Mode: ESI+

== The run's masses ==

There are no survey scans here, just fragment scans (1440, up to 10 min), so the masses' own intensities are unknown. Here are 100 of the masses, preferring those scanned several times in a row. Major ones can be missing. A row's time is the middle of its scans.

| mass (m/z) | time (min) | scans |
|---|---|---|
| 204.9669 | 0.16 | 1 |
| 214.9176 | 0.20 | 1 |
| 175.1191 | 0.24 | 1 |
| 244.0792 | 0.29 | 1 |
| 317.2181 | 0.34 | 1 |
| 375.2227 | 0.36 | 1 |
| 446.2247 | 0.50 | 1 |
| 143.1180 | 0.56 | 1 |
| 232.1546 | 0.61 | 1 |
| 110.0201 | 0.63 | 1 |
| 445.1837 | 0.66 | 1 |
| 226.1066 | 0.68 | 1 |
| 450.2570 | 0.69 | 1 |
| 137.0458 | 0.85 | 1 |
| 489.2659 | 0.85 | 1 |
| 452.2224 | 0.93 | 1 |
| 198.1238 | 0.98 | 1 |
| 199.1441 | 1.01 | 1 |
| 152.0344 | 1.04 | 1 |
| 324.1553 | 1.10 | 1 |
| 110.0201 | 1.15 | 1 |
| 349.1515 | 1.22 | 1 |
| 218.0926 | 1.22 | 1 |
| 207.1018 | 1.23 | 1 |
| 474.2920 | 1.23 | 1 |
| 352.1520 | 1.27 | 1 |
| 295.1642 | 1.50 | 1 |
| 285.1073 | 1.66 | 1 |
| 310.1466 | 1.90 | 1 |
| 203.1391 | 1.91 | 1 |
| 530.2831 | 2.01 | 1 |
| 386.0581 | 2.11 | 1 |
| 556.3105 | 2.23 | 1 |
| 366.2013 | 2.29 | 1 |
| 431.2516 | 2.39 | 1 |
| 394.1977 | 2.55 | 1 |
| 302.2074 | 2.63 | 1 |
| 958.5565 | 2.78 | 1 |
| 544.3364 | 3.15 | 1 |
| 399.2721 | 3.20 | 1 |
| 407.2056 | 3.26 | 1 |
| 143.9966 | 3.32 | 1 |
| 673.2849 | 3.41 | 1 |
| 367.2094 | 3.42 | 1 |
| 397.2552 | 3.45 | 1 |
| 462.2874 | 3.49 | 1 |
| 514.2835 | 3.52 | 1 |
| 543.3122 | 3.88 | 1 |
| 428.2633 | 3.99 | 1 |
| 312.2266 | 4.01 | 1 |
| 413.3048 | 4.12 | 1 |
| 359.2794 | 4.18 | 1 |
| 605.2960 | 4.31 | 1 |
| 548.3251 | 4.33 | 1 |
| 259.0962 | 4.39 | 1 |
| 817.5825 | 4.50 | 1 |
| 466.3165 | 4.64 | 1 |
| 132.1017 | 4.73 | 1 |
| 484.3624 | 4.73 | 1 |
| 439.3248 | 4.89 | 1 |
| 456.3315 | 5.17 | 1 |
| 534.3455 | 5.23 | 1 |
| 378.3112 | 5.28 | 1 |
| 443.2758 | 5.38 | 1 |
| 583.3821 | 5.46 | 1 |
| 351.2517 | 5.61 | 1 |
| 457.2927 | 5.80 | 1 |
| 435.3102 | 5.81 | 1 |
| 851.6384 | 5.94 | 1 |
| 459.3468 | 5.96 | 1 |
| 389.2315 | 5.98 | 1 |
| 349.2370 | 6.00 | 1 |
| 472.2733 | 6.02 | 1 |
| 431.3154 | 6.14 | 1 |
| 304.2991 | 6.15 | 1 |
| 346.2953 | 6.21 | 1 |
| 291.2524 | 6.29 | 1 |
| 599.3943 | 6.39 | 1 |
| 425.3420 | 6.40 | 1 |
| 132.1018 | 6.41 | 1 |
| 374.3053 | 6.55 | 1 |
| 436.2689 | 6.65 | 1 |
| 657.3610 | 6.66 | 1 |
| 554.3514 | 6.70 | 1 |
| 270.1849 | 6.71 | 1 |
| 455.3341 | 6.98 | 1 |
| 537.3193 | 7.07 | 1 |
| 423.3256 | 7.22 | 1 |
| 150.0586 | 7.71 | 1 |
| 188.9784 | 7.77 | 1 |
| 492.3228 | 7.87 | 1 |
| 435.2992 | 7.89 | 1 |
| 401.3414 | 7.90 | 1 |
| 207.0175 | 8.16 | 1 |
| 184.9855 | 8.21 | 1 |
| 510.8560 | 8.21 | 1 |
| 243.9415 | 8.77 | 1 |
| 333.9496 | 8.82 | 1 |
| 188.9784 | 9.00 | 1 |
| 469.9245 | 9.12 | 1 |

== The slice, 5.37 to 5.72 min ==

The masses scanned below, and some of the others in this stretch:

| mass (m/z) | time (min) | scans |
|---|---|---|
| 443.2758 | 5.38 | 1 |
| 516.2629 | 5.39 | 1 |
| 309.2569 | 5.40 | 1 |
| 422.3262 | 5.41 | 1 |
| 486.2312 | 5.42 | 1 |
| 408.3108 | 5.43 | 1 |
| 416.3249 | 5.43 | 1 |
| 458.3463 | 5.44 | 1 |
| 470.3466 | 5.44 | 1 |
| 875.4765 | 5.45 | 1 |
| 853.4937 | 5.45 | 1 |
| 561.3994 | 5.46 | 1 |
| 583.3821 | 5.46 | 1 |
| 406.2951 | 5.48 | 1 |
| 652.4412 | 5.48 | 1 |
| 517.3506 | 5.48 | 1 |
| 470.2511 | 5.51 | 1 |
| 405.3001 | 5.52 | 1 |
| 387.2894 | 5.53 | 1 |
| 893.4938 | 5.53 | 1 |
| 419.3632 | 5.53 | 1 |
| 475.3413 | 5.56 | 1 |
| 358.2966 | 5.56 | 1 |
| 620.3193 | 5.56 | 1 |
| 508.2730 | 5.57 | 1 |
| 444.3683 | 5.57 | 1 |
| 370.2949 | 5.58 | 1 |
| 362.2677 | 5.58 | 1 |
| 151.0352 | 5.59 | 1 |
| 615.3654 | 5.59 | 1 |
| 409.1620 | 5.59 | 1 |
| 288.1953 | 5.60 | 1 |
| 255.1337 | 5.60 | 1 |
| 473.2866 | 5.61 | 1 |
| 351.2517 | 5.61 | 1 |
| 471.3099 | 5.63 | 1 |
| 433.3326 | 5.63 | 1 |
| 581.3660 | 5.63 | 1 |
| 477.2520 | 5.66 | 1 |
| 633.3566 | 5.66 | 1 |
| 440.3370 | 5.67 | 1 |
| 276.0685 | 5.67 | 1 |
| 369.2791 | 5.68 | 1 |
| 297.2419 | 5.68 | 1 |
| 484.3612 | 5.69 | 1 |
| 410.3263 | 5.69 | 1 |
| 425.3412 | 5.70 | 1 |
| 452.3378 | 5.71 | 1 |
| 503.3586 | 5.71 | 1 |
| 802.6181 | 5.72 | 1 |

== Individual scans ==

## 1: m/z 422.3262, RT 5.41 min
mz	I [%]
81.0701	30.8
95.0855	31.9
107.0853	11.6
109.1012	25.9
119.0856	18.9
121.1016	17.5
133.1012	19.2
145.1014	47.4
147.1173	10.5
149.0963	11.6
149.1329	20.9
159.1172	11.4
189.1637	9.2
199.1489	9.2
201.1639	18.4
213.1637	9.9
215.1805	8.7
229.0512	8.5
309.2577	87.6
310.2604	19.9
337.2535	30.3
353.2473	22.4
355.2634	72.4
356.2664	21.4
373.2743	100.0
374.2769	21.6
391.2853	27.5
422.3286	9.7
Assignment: Ion formula C25H44NO4+; adduct and structure open. Confidence 0.99.
Peaks:
422.3286: C25H44NO4+ (precursor)
391.2853: C24H39O4+
373.2743: C24H37O3+
355.2634: C24H35O2+
337.2535: C24H33O+
309.2577: C23H33+
215.1805: C16H23+
213.1637: C16H21+
201.1639: C15H21+
199.1489: C15H19+
189.1637: C14H21+
159.1172: C12H15+
149.1329: C11H17+
149.0963: C10H13O+
147.1173: C11H15+
145.1014: C11H13+
133.1012: C10H13+
121.1016: C9H13+
119.0856: C9H11+
109.1012: C8H13+
107.0853: C8H11+
95.0855: C7H11+
81.0701: C6H9+

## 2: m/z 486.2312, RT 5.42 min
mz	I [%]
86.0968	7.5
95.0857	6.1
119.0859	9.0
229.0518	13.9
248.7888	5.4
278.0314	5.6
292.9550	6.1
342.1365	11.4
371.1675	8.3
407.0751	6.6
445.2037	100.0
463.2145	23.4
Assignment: Candidate ion formulas, none certain: C27H36NO5S+ 0.65. Under C27H36NO5S+: fragments: 445.2037 C25H33O5S+, 371.1675 C22H27O3S+, 342.1365 C16H24NO5S+, 119.0859 C9H11+, 95.0857 C7H11+, 86.0968 C5H12N+. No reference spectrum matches.

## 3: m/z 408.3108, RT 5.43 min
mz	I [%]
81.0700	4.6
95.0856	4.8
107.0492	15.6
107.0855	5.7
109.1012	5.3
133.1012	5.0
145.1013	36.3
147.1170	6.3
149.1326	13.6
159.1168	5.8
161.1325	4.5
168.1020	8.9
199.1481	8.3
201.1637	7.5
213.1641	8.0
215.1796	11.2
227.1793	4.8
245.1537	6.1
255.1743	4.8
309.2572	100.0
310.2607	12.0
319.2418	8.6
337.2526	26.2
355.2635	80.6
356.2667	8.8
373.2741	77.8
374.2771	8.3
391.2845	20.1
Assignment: Tentative: 12-Ketolithocholic acid (C24H38O4, [M+NH4]+), CC(CCC(=O)O)C1CCC2C3CCC4CC(O)CCC4(C)C3CC(=O)C12C, or a close isomer.
Peaks:
391.2845: C24H39O4+
373.2741: C24H37O3+
355.2635: C24H35O2+
337.2526: C24H33O+
309.2572: C23H33+
215.1796: C16H23+
213.1641: C16H21+
201.1637: C15H21+
199.1481: C15H19+
161.1325: C12H17+
159.1168: C12H15+
149.1326: C11H17+
147.1170: C11H15+
145.1013: C11H13+
133.1012: C10H13+
109.1012: C8H13+
107.0855: C8H11+
95.0856: C7H11+
81.0700: C6H9+

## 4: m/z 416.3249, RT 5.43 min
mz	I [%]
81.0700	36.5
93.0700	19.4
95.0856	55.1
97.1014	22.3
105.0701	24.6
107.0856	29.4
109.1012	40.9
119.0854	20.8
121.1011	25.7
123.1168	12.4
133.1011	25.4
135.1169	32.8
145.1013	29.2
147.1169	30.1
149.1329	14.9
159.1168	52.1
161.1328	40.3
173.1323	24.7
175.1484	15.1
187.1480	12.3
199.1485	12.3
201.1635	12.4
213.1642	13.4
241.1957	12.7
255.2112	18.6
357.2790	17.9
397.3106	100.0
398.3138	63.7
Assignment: Neutral losses: H2O to 398.3138. Low-mass fragments fit 173.1323 C13H17+, 161.1328 C12H17+, 159.1168 C12H15+, 149.1329 C11H17+, 147.1169 C11H15+, 145.1013 C11H13+, 135.1169 C10H15+, 133.1011 C10H13+, 123.1168 C9H15+, 121.1011 C9H13+, 119.0854 C9H11+, 109.1012 C8H13+, 107.0856 C8H11+, 105.0701 C8H9+, 97.1014 C7H13+, 95.0856 C7H11+, 93.0700 C7H9+, 81.0700 C6H9+. Formula: undetermined. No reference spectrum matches.

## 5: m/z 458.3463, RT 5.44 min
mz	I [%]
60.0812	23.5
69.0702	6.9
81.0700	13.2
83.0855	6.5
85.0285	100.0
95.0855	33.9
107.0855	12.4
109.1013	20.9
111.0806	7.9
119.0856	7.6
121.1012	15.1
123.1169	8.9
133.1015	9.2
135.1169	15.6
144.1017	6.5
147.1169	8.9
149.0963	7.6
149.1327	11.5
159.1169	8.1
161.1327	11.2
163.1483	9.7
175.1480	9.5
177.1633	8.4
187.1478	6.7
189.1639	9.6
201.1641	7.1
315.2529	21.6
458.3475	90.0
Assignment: Fragments are those of a acylcarnitine. Mass fits CAR 18:1;O2, C25H47NO6, as [M+H]+. The places of the oxygens and of any double bond are not determined.
Peaks:
458.3475: C25H48NO6+ (precursor)
315.2529: C18H35O4+
201.1641: C15H21+
189.1639: C14H21+
187.1478: C14H19+
177.1633: C13H21+
175.1480: C13H19+
163.1483: C12H19+
161.1327: C12H17+
159.1169: C12H15+
149.1327: C11H17+
149.0963: C10H13O+
147.1169: C11H15+
144.1017: C7H14NO2+
135.1169: C10H15+
133.1015: C10H13+
123.1169: C9H15+
121.1012: C9H13+
119.0856: C9H11+
111.0806: C7H11O+
109.1013: C8H13+
107.0855: C8H11+
95.0855: C7H11+
85.0285: C4H5O2+
83.0855: C6H11+
81.0700: C6H9+
69.0702: C5H9+
60.0812: C3H10N+

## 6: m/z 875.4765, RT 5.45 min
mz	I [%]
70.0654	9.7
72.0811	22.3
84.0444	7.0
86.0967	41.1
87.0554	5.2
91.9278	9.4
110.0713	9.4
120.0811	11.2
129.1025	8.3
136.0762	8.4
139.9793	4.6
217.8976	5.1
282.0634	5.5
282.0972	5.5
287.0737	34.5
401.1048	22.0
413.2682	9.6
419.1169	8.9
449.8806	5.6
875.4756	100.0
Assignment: Low-mass fragments fit 136.0762 C8H10NO+, 129.1025 C6H13N2O+, 120.0811 C8H10N+, 110.0713 C5H8N3+, 87.0554 C3H7N2O+, 86.0967 C5H12N+, 84.0444 C4H6NO+, 72.0811 C4H10N+, 70.0654 C4H8N+. Possible markers: 136.0762 (tyrosine immonium), 120.0811 (phenylalanine immonium), 110.0713 (histidine immonium). Formula: undetermined. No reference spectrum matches.

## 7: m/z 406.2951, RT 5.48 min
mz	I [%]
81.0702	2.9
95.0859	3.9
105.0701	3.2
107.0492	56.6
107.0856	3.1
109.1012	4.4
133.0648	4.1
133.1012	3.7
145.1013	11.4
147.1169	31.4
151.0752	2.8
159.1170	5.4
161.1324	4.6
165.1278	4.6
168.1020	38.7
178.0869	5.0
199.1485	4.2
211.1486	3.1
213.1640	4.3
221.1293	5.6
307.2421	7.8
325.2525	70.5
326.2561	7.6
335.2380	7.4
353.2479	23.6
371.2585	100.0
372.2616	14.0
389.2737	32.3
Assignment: Ion formula C24H40NO4+; adduct and structure open. Confidence 1.00.
Peaks:
371.2585: C24H35O3+
353.2479: C24H33O2+
335.2380: C24H31O+
325.2525: C23H33O+
307.2421: C23H31+
213.1640: C16H21+
199.1485: C15H19+
178.0869: C10H12NO2+
168.1020: C9H14NO2+
165.1278: C11H17O+
161.1324: C12H17+
159.1170: C12H15+
147.1169: C11H15+
145.1013: C11H13+
133.0648: C9H9O+
109.1012: C8H13+
107.0492: C7H7O+

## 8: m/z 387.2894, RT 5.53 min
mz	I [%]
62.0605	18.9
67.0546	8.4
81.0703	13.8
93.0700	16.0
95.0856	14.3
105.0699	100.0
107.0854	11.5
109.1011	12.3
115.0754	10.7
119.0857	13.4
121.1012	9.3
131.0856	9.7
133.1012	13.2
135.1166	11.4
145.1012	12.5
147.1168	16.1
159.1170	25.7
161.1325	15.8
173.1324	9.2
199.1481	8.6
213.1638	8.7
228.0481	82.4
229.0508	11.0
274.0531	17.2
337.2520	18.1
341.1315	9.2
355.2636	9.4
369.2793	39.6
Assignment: Ion formula C25H39O3+; adduct and structure open. Confidence 1.00.
Peaks:
369.2793: C25H37O2+
355.2636: C24H35O2+
337.2520: C24H33O+
213.1638: C16H21+
199.1481: C15H19+
173.1324: C13H17+
161.1325: C12H17+
159.1170: C12H15+
147.1168: C11H15+
145.1012: C11H13+
135.1166: C10H15+
133.1012: C10H13+
131.0856: C10H11+
121.1012: C9H13+
119.0857: C9H11+
115.0754: C6H11O2+
109.1011: C8H13+
107.0854: C8H11+
105.0699: C8H9+
95.0856: C7H11+
93.0700: C7H9+
81.0703: C6H9+
67.0546: C5H7+
Chance of each structure:
COC(=O)CCC(C)C1CCC2C3=CCC4CC(=O)CCC4(C)C3CCC21C as [M+H]+: 24%
COC(=O)CCC(C)C1CCC2C3C(O)CC4(O)CC(O)CCC4(C)C3CCC12C as [M+H-2H2O]+: 9%
COC(=O)CCC(C)C1CCC2C3C(O)C(O)C4CC(O)CCC4(C)C3CCC12C as [M+H-2H2O]+: 8%
COC(=O)CCC(C)C1CCC2C3CC(=O)C4CC=CCC4(C)C3CCC12C as [M+H]+: 7%
not listed: 52%

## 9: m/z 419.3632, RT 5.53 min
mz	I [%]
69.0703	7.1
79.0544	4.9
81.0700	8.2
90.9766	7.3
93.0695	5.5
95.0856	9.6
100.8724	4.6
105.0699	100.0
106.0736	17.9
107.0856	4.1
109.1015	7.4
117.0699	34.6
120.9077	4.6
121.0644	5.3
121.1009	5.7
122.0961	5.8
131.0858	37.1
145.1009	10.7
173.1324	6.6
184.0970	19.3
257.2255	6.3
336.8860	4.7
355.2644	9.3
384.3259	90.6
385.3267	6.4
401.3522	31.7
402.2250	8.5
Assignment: Ion C26H47N2O2+, likely [M+H]+ of C26H46N2O2; structure open. Confidence 0.81.
Peaks:
401.3522: C26H45N2O+
384.3259: C26H42NO+
257.2255: C19H29+
173.1324: C13H17+
145.1009: C11H13+
131.0858: C10H11+
122.0961: C8H12N+
121.1009: C9H13+
121.0644: C8H9O+
117.0699: C9H9+
109.1015: C8H13+
107.0856: C8H11+
105.0699: C8H9+
95.0856: C7H11+
93.0695: C7H9+
81.0700: C6H9+
79.0544: C6H7+
69.0703: C5H9+

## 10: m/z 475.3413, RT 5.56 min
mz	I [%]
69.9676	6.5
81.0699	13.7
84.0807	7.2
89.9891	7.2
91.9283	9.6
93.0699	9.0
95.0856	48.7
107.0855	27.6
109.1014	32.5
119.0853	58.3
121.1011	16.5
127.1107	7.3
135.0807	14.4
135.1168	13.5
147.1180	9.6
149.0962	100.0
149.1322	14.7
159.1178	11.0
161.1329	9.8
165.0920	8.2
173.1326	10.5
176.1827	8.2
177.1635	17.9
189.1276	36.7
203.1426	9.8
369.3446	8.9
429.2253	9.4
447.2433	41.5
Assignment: Ion formula probably C29H47O5+. Confidence 0.78.
Peaks:
203.1426: C14H19O+
189.1276: C13H17O+
177.1635: C13H21+
173.1326: C13H17+
165.0920: C10H13O2+
161.1329: C12H17+
159.1178: C12H15+
149.1322: C11H17+
149.0962: C10H13O+
135.1168: C10H15+
135.0807: C9H11O+
121.1011: C9H13+
119.0853: C9H11+
109.1014: C8H13+
107.0855: C8H11+
95.0856: C7H11+
93.0699: C7H9+
81.0699: C6H9+

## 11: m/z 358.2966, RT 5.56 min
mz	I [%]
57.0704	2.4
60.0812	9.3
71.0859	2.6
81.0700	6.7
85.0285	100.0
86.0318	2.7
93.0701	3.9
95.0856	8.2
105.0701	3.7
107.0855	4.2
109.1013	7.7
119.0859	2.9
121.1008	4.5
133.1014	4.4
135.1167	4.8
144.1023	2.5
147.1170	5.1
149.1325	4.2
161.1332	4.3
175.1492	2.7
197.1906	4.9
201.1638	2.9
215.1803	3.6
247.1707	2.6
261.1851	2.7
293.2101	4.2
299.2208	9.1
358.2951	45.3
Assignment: Level 3: CAR 13:0 | C20H39NO4 | [M+H]+. The spectrum gives chain length, not branching or attachment site.
Peaks:
358.2951: C20H40NO4+ (precursor)
299.2208: C17H31O4+
197.1906: C13H25O+
161.1332: C12H17+
149.1325: C11H17+
147.1170: C11H15+
135.1167: C10H15+
133.1014: C10H13+
121.1008: C9H13+
109.1013: C8H13+
107.0855: C8H11+
95.0856: C7H11+
85.0285: C4H5O2+
81.0700: C6H9+
60.0812: C3H10N+

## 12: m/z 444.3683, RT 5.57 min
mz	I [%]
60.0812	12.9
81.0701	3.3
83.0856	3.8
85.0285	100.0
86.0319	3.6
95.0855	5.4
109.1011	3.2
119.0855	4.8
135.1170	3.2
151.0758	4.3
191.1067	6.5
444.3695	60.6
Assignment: acylcarnitine; CAR 18:0;O; C25H49NO5; [M+H]+.
Peaks:
444.3695: C25H50NO5+ (precursor)
191.1067: C12H15O2+
151.0758: C9H11O2+
119.0855: C9H11+
95.0855: C7H11+
85.0285: C4H5O2+
60.0812: C3H10N+

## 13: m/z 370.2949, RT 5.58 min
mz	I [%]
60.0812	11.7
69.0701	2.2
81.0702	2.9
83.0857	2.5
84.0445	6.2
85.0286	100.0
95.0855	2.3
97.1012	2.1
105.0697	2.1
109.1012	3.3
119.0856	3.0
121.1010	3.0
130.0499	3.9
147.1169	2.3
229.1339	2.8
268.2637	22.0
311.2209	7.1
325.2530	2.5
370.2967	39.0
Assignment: CAR 14:1, C21H39NO4, [M+H]+; acylcarnitine by its class-specific fragments. Double-bond position and branching are not determined.
Peaks:
370.2967: C21H40NO4+ (precursor)
311.2209: C18H31O4+
268.2637: C17H34NO+
85.0286: C4H5O2+
84.0445: C4H6NO+
60.0812: C3H10N+

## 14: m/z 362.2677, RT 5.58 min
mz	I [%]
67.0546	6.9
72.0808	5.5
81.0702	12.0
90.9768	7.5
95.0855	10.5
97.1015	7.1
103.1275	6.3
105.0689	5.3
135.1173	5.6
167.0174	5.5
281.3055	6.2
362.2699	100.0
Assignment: Ion formula probably C22H36NO3+. Confidence 0.71.
Peaks:
362.2699: C22H36NO3+ (precursor)
135.1173: C10H15+
97.1015: C7H13+
95.0855: C7H11+
81.0702: C6H9+
67.0546: C5H7+

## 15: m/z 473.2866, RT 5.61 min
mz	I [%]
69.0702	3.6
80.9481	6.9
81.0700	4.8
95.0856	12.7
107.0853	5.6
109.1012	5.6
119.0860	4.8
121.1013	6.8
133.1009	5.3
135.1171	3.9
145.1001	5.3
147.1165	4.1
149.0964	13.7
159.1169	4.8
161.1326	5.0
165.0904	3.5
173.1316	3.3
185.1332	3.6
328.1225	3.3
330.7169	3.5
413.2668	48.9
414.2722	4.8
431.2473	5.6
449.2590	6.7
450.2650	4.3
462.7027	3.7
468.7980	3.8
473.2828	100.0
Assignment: Neutral losses: C2H4O2 to 413.2668. Low-mass fragments fit 161.1326 C12H17+, 159.1169 C12H15+, 149.0964 C10H13O+, 147.1165 C11H15+, 135.1171 C10H15+, 133.1009 C10H13+, 121.1013 C9H13+, 119.0860 C9H11+, 109.1012 C8H13+, 107.0853 C8H11+, 95.0856 C7H11+, 81.0700 C6H9+, 69.0702 C5H9+. Candidate ion formulas, none certain: C21H46O9P+ 0.11. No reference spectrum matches.

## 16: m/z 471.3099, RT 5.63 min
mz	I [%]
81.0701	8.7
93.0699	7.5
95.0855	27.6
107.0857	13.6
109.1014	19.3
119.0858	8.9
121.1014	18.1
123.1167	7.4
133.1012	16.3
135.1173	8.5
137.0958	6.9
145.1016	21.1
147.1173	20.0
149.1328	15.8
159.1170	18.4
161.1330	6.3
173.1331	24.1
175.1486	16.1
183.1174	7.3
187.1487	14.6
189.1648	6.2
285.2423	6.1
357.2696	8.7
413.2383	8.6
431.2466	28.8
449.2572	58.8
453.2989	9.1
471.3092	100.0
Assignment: Ion C27H44NaO5+, likely [M+Na]+ of C27H44O5; structure open. A better scan would help confirm this. Confidence 0.74.
Peaks:
471.3092: C27H44NaO5+ (precursor)
453.2989: C27H42NaO4+
285.2423: C17H33O3+
189.1648: C14H21+
187.1487: C14H19+
183.1174: C14H15+
175.1486: C13H19+
173.1331: C13H17+
161.1330: C12H17+
159.1170: C12H15+
149.1328: C11H17+
147.1173: C11H15+
145.1016: C11H13+
137.0958: C9H13O+
135.1173: C10H15+
133.1012: C10H13+
123.1167: C9H15+
121.1014: C9H13+
119.0858: C9H11+
109.1014: C8H13+
107.0857: C8H11+
95.0855: C7H11+
93.0699: C7H9+
81.0701: C6H9+
Chance of each structure for C27H44O5 [M+Na]+:
2-Deoxyecdysone, CC(C(O)CCC(C)(C)O)C1CCC2(O)C3=CC(=O)C4CC(O)CCC4(C)C3CCC12C: 11%
not listed: 89%

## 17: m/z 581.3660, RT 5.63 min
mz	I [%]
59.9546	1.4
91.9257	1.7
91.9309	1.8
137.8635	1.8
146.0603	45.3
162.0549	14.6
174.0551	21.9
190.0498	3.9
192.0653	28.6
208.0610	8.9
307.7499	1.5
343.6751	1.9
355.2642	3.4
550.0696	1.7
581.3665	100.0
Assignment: Ion formula C30H54NaO9+; adduct and structure open. This ion alone may not settle the call. Much of the strong signal is not assigned to this ion.

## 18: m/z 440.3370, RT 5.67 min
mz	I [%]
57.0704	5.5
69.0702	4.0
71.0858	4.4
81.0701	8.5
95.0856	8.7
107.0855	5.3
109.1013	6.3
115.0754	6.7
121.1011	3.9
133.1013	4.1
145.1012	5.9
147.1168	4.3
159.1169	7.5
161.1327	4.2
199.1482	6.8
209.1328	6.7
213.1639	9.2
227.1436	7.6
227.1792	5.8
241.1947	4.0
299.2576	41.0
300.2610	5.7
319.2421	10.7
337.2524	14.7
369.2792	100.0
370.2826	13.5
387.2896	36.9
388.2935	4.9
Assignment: Cholic Acid, Methyl Ester, COC(=O)CCC(C)C1CCC2C3C(O)CC4CC(O)CCC4(C)C3CC(O)C12C or a close isomer (C25H42O5, [M+NH4]+). Confidence 0.91.
Peaks:
387.2896: C25H39O3+
369.2792: C25H37O2+
337.2524: C24H33O+
299.2576: C18H35O3+
241.1947: C18H25+
227.1792: C17H23+
227.1436: C16H19O+
213.1639: C16H21+
209.1328: C16H17+
199.1482: C15H19+
161.1327: C12H17+
159.1169: C12H15+
147.1168: C11H15+
145.1012: C11H13+
133.1013: C10H13+
115.0754: C6H11O2+
109.1013: C8H13+
107.0855: C8H11+
95.0856: C7H11+
81.0701: C6H9+
71.0858: C5H11+
69.0702: C5H9+
57.0704: C4H9+
Chance of each structure for C25H42O5 [M+NH4]+:
Cholic Acid, Methyl Ester, COC(=O)CCC(C)C1CCC2C3C(O)CC4CC(O)CCC4(C)C3CC(O)C12C: 27%
CC(CC(C)C1CCC2C3C(O)CC4CC(O)CCC4(C)C3CC(O)C12C)C(=O)O: 6%
COC(=O)CCC(C)C1CC(O)C2C3C(O)CC4CC(O)CCC4(C)C3CCC12C: 3%
not listed: 64%

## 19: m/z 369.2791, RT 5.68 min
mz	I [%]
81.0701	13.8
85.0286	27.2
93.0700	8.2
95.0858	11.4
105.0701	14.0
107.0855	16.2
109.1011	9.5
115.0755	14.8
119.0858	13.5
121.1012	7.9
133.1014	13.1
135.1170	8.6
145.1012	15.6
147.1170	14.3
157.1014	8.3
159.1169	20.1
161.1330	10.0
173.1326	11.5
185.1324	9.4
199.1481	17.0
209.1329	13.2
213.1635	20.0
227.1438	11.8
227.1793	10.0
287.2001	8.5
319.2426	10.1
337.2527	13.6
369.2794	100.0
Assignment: Ion formula C25H37O2+; adduct and structure open. Confidence 1.00.
Peaks:
369.2794: C25H37O2+ (precursor)
337.2527: C24H33O+
319.2426: C24H31+
287.2001: C19H27O2+
227.1793: C17H23+
227.1438: C16H19O+
213.1635: C16H21+
209.1329: C16H17+
199.1481: C15H19+
185.1324: C14H17+
173.1326: C13H17+
161.1330: C12H17+
159.1169: C12H15+
157.1014: C12H13+
147.1170: C11H15+
145.1012: C11H13+
135.1170: C10H15+
133.1014: C10H13+
121.1012: C9H13+
119.0858: C9H11+
115.0755: C6H11O2+
109.1011: C8H13+
107.0855: C8H11+
105.0701: C8H9+
95.0858: C7H11+
93.0700: C7H9+
85.0286: C4H5O2+
81.0701: C6H9+

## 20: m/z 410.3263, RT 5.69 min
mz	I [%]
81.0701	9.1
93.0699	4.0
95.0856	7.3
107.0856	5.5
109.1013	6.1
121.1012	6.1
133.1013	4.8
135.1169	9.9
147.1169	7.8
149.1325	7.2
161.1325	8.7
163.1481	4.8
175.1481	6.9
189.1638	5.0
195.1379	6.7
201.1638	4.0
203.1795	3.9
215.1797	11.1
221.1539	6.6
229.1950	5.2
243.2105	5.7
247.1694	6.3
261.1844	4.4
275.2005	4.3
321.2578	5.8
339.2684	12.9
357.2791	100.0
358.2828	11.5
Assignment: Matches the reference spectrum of Deoxycholic acid. Formula C24H40O4, ion [M+NH4]+, structure CC(CCC(=O)O)C1CCC2C3CCC4CC(O)CCC4(C)C3CC(O)C12C. Alternative with the same formula: ChenoDeoxyCholic acid (CC(CCC(=O)O)C1CCC2C3C(O)CC4CC(O)CCC4(C)C3CCC12C).
Peaks:
357.2791: C24H37O2+
339.2684: C24H35O+
321.2578: C24H33+
221.1539: C14H21O2+
215.1797: C16H23+
201.1638: C15H21+
195.1379: C12H19O2+
189.1638: C14H21+
175.1481: C13H19+
163.1481: C12H19+
161.1325: C12H17+
149.1325: C11H17+
147.1169: C11H15+
135.1169: C10H15+
133.1013: C10H13+
121.1012: C9H13+
109.1013: C8H13+
107.0856: C8H11+
95.0856: C7H11+
93.0699: C7H9+
81.0701: C6H9+

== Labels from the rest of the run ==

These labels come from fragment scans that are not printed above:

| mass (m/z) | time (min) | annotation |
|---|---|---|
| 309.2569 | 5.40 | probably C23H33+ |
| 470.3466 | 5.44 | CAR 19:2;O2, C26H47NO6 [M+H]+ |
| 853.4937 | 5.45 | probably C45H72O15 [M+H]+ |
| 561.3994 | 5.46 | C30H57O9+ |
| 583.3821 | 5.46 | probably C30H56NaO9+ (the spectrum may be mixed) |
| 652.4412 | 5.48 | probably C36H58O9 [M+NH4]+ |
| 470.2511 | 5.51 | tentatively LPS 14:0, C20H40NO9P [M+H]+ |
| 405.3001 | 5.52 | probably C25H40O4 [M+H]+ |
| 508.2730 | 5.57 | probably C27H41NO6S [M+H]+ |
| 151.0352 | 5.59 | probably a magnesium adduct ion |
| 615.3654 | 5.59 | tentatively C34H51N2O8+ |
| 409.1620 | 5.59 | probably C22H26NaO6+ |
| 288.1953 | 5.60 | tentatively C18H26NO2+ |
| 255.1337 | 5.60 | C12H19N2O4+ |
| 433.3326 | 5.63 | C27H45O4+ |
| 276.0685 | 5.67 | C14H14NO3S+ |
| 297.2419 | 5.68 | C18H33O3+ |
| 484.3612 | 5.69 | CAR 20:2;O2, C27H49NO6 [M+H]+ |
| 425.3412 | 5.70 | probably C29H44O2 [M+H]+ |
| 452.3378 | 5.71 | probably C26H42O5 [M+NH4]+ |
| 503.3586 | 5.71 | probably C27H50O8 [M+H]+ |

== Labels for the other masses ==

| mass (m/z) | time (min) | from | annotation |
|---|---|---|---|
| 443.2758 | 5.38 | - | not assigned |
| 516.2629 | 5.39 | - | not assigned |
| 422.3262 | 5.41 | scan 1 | C25H44NO4+ |
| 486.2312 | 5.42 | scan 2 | not assigned |
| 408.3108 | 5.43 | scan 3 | tentatively 12-Ketolithocholic acid or an isomer, C24H38O4 [M+NH4]+ |
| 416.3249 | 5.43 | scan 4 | not assigned |
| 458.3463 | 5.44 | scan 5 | CAR 18:1;O2, C25H47NO6 [M+H]+ |
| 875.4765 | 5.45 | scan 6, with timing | probably [M+Na]+ of the molecule that gives 853.4937 (C45H72O15) |
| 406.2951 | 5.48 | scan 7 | C24H40NO4+ |
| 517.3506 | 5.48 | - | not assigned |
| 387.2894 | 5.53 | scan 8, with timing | probably [M+H-H2O]+ of the molecule that gives 405.3001 (C25H40O4) |
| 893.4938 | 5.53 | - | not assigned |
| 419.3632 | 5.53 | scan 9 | probably C26H46N2O2 [M+H]+ |
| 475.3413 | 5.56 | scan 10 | tentatively C29H47O5+ |
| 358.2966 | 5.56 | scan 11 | CAR 13:0, C20H39NO4 [M+H]+ |
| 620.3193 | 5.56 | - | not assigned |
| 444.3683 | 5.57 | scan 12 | CAR 18:0;O, C25H49NO5 [M+H]+ |
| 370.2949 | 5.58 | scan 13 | CAR 14:1, C21H39NO4 [M+H]+ |
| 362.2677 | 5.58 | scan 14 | tentatively C22H36NO3+ |
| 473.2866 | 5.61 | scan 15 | not assigned |
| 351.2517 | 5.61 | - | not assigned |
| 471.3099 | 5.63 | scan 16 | probably C27H44O5 [M+Na]+ |
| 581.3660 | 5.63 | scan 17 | probably C30H54NaO9+ (the spectrum may be mixed) |
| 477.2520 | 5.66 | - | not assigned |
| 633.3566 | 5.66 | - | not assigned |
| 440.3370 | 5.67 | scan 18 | Cholic Acid, Methyl Ester or an isomer, C25H42O5 [M+NH4]+ |
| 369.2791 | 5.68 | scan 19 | C25H37O2+ |
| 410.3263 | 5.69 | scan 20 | putatively Deoxycholic acid or an isomer, C24H40O4 [M+NH4]+ |
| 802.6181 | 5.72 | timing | probably [2M+NH4]+ of the molecule that gives 410.3263 (putatively Deoxycholic acid or an isomer) |

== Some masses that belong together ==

- At 5.45 min, 2 masses probably come from one molecule, C45H72O15: 853.4937 [M+H]+ and 875.4765 [M+Na]+.
- At 5.52 min, 2 masses probably come from one molecule, C25H40O4: 405.3001 [M+H]+ and 387.2894 [M+H-H2O]+.
- At 5.69 min, 2 masses probably come from one molecule, putatively Deoxycholic acid or an isomer (C24H40O4): 410.3263 [M+NH4]+ and 802.6181 [2M+NH4]+.